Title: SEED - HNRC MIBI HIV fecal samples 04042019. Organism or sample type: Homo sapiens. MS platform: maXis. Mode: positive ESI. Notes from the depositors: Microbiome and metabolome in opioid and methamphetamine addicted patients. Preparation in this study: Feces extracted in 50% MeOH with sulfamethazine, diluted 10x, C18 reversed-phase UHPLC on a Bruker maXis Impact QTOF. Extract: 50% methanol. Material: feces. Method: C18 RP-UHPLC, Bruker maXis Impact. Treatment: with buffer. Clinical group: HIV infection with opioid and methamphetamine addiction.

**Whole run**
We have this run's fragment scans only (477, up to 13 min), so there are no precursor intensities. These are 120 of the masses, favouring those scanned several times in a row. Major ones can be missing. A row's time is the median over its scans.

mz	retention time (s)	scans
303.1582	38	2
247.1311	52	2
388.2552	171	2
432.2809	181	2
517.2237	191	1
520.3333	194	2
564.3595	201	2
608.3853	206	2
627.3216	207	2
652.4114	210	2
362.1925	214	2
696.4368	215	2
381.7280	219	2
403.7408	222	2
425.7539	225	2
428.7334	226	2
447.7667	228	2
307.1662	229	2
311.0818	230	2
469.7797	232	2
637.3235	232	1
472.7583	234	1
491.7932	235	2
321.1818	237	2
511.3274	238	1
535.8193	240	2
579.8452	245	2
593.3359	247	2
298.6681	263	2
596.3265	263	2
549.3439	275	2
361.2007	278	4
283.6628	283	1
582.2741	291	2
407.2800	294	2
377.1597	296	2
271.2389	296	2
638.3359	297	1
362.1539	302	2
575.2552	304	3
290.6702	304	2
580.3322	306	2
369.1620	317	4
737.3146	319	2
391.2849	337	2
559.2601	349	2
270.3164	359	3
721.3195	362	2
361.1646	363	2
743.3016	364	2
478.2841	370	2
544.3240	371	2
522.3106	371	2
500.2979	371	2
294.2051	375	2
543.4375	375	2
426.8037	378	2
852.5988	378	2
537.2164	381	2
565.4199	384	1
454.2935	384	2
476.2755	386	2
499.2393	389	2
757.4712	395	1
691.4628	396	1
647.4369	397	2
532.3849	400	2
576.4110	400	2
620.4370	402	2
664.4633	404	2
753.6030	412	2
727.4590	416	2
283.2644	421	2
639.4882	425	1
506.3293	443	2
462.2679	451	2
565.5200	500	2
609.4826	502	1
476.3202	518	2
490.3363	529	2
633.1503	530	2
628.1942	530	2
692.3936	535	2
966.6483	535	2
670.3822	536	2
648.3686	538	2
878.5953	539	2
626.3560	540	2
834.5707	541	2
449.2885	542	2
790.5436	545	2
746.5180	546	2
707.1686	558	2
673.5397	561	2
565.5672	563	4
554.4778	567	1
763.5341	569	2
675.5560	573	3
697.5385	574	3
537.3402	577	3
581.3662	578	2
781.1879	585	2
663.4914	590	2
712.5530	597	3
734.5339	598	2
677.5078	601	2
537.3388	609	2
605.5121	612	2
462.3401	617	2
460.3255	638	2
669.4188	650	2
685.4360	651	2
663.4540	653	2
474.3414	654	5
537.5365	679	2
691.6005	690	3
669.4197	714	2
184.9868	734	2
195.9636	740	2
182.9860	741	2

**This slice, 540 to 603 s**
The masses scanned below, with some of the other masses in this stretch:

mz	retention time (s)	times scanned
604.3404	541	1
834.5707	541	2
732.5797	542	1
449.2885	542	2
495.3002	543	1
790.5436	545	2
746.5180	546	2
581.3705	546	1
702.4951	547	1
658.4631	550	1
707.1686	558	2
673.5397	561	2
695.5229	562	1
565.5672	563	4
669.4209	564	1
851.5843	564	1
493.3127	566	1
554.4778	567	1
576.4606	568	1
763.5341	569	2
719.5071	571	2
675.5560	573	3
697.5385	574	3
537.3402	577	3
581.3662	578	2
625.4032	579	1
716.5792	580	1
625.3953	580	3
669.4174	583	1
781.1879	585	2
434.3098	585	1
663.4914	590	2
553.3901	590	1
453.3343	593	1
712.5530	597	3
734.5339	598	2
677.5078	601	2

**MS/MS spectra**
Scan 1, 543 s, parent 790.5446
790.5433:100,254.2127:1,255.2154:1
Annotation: Tentative composition C45H77NO8P+. This scan alone may not settle the call.
Peaks:
  254.2127 C15H28NO2+
  790.5433 precursor

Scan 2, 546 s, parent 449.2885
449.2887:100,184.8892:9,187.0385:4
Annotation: Ion formula C24H42NaO6+; adduct and structure open. This ion alone may not settle the call.

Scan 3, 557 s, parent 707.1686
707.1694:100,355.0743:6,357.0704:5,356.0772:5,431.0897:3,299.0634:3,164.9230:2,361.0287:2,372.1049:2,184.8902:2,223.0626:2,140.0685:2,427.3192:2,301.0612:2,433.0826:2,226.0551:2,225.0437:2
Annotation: Reads as siloxane background ion. This scan alone may not settle the call.

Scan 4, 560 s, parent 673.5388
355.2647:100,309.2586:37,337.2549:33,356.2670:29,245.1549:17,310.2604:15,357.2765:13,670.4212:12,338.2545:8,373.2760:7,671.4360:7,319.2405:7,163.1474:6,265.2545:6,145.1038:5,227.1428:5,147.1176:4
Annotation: [M+H]+ of C42H72O6; probably CCCCCCCCC=CCCCCCCCC(=O)OC1CCC2(C)C(C1)CC(O)C1C2CC(O)C2(C)C(C(C)CCC(=O)O)CCC12 or a near isomer. This scan alone may not settle the call.
Peaks:
  147.1176 C11H15+
  245.1549 C16H21O2+
  265.2545 C18H33O+
  309.2586 C23H33+
  337.2549 C24H33O+
  355.2647 C24H35O2+
  373.2760 C24H37O3+

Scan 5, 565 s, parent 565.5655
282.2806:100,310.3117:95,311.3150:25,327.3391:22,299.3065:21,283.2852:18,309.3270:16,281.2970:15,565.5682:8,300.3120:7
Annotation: [M+H]+ of C36H72N2O2; probably N-[2-(hexadecanoylamino)ethyl]octadecanamide, CCCCCCCCCCCCCCCCCC(=O)NCCNC(=O)CCCCCCCCCCCCCCC or a near isomer.
Peaks:
  281.2970 C18H37N2+
  282.2806 C18H36NO+
  299.3065 C18H39N2O+
  309.3270 C20H41N2+
  310.3117 C20H40NO+
  327.3391 C20H43N2O+
  565.5682 precursor

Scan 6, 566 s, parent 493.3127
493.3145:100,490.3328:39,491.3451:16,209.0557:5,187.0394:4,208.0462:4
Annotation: Tentative composition C26H46NaO7+. This ion alone may not settle the call.

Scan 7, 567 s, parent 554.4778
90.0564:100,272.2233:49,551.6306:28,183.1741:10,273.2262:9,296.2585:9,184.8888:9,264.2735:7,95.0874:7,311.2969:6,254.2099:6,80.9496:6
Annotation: Formula candidates: C33H64NO5+ 0.66. Assuming C33H64NO5+: peaks explained: 311.2969 C20H39O2+, 296.2585 C18H34NO2+, 272.2233 C15H30NO3+, 95.0874 C7H11+.

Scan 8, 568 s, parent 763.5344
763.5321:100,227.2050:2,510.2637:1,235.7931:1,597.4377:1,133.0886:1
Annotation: Ion formula C42H76NaO10+; adduct and structure open. This ion alone may not settle the call.

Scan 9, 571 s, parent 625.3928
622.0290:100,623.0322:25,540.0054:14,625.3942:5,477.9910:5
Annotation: Tentative composition C32H58NaO10+. This ion alone may not settle the call. Much of the strong signal is not assigned to this ion.

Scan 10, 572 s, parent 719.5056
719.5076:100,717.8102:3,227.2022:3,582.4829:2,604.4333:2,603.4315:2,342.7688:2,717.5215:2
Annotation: Ion formula C40H72NaO9+; adduct and structure open. This ion alone may not settle the call.
Peaks:
  227.2022 C14H27O2+
  603.4315 C34H60NaO7+ loss of C6H12O2
  604.4333 C34H61NaO7+•
  719.5076 precursor

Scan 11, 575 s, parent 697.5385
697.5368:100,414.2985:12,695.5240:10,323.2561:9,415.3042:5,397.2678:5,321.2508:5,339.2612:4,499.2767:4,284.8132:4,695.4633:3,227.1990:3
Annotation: Tentative composition C42H74NaO6+. This scan alone may not settle the call.

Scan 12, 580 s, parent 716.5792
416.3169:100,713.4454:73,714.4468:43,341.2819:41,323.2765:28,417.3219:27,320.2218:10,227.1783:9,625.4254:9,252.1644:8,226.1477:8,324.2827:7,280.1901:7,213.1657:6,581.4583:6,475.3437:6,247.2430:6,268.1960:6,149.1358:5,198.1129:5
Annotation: Tentative composition C44H78NO6+.

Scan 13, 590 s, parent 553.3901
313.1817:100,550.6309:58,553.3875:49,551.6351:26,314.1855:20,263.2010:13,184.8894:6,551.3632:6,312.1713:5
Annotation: Tentative composition C30H58NaO5S+.
Ranked candidates for C30H58O5S [M+Na]+:
  Didodecyl 3,3'-sulphinylbispropionate, CCCCCCCCCCCCOC(=O)CC[S+]([O-])CCC(=O)OCCCCCCCCCCCC (42%)
  none of these (58%)
Peaks:
  313.1817 C15H30NaO3S+
  553.3875 precursor

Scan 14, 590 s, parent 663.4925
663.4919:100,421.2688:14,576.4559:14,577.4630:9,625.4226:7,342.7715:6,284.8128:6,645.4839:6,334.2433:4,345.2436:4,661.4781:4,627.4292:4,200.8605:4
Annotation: Tentative composition C36H68N2NaO7+.
Ranked candidates for C36H68N2O7 [M+Na]+:
  CC(C)CCCCCCCCCCCC(=O)OC(CCCCCCCCCCC(C)C)CC(=O)NCC(=O)NC(CO)C(=O)O (48%)
  none of these (52%)
Peaks:
  334.2433 C23H30N2+•
  421.2688 C21H38N2NaO5+
  645.4839 C36H66N2NaO6+ loss of H2O
  663.4919 precursor

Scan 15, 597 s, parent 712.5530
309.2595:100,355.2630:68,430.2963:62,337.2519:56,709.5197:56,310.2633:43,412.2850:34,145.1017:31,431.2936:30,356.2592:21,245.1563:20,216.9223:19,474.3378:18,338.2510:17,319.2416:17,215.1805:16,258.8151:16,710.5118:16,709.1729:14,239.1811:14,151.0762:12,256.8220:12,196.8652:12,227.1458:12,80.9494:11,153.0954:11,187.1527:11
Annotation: Likely formula C44H73NO6 ([M+H]+, ion C44H74NO6+). This scan alone may not settle the call.
Ranked candidates for C44H73NO6 [M+H]+:
  CCCCCCCCC=CCCCCCCCC(=O)OC1CCC2(C)C(CCC3C2CC(=O)C2(C)C(C(C)CCC(=O)NCC(=O)O)CCC32)C1 (in silico) (13%)
  none of these (87%)
Peaks:
  145.1017 C11H13+
  151.0762 C9H11O2+
  215.1805 C16H23+
  227.1458 C16H19O+
  239.1811 C18H23+
  245.1563 C16H21O2+
  309.2595 C23H33+
  338.2510 C23H32NO+
  355.2630 C24H35O2+
  356.2592 C23H34NO2+
  430.2963 C26H40NO4+
  474.3378 C29H46O5+•

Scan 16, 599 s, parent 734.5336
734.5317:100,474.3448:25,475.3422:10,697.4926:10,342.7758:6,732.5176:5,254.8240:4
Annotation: Elutes with scan 15, and the two masses fit one molecule, C44H73NO6, as [M+H]+ there and [M+Na]+ here. From this scan alone: Tentative composition C41H72N3O8+.
Peaks:
  474.3448 C25H48NO7+
  734.5317 precursor

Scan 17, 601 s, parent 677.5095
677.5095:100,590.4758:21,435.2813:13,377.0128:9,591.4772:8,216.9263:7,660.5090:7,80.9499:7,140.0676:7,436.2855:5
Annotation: [M+Na]+ of C37H70N2O7; a weak lead is CC(C)CCCCCCCCCCCC(=O)OC(CCCCCCCCCCCC(C)C)CC(=O)NCC(=O)NC(CO)C(=O)O or something close to it.

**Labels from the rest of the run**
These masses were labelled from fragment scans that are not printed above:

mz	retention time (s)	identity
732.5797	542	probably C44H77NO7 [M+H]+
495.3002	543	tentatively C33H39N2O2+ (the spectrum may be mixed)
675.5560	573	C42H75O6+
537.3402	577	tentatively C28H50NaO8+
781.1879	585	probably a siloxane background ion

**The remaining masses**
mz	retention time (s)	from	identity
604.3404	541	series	probably a PEG-type polymer or detergent, in a series 44.026 Da apart in neutral mass
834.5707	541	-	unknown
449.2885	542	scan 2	probably C24H42NaO6+
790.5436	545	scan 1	tentatively C45H77NO8P+
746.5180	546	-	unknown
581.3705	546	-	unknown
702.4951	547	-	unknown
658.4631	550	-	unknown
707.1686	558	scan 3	probably a siloxane background ion
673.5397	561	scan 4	likely CCCCCCCCC=CCCCCCCCC(=O)OC1CCC2(C)C(C1)CC(O)C1C2CC(O)C2(C)C(C(C)CCC(=O)O)CCC12 or an isomer, C42H72O6 [M+H]+
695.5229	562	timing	probably [M+Na]+ of the molecule that gives 673.5397 (C42H72O6)
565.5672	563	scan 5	likely N-[2-(hexadecanoylamino)ethyl]octadecanamide or an isomer, C36H72N2O2 [M+H]+, usually a lab contaminant
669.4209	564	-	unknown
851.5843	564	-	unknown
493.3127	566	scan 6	tentatively C26H46NaO7+
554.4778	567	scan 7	unknown
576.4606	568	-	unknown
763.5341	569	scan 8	probably C42H76NaO10+
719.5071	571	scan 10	probably C40H72NaO9+
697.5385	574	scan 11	tentatively C42H74NaO6+
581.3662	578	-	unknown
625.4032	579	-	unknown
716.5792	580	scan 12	tentatively C44H78NO6+
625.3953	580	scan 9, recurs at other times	tentatively C32H58NaO10+ (the spectrum may be mixed) (perhaps background, or a peak's tail)
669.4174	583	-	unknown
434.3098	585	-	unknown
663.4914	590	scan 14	tentatively C36H68N2NaO7+
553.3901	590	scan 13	tentatively C30H58NaO5S+
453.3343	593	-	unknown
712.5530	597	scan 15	probably C44H73NO6 [M+H]+
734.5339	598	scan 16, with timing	tentatively C41H72N3O8+, though it may just be [M+Na]+ of the molecule that gives 712.5530 (C44H73NO6)
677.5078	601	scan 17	tentatively CC(C)CCCCCCCCCCCC(=O)OC(CCCCCCCCCCCC(C)C)CC(=O)NCC(=O)NC(CO)C(=O)O or an isomer, C37H70N2O7 [M+Na]+

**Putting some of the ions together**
- At 561 s, 2 masses probably come from one molecule, likely CCCCCCCCC=CCCCCCCCC(=O)OC1CCC2(C)C(C1)CC(O)C1C2CC(O)C2(C)C(C(C)CCC(=O)O)CCC12 or an isomer (C42H72O6): 673.5397 [M+H]+ and 695.5229 [M+Na]+.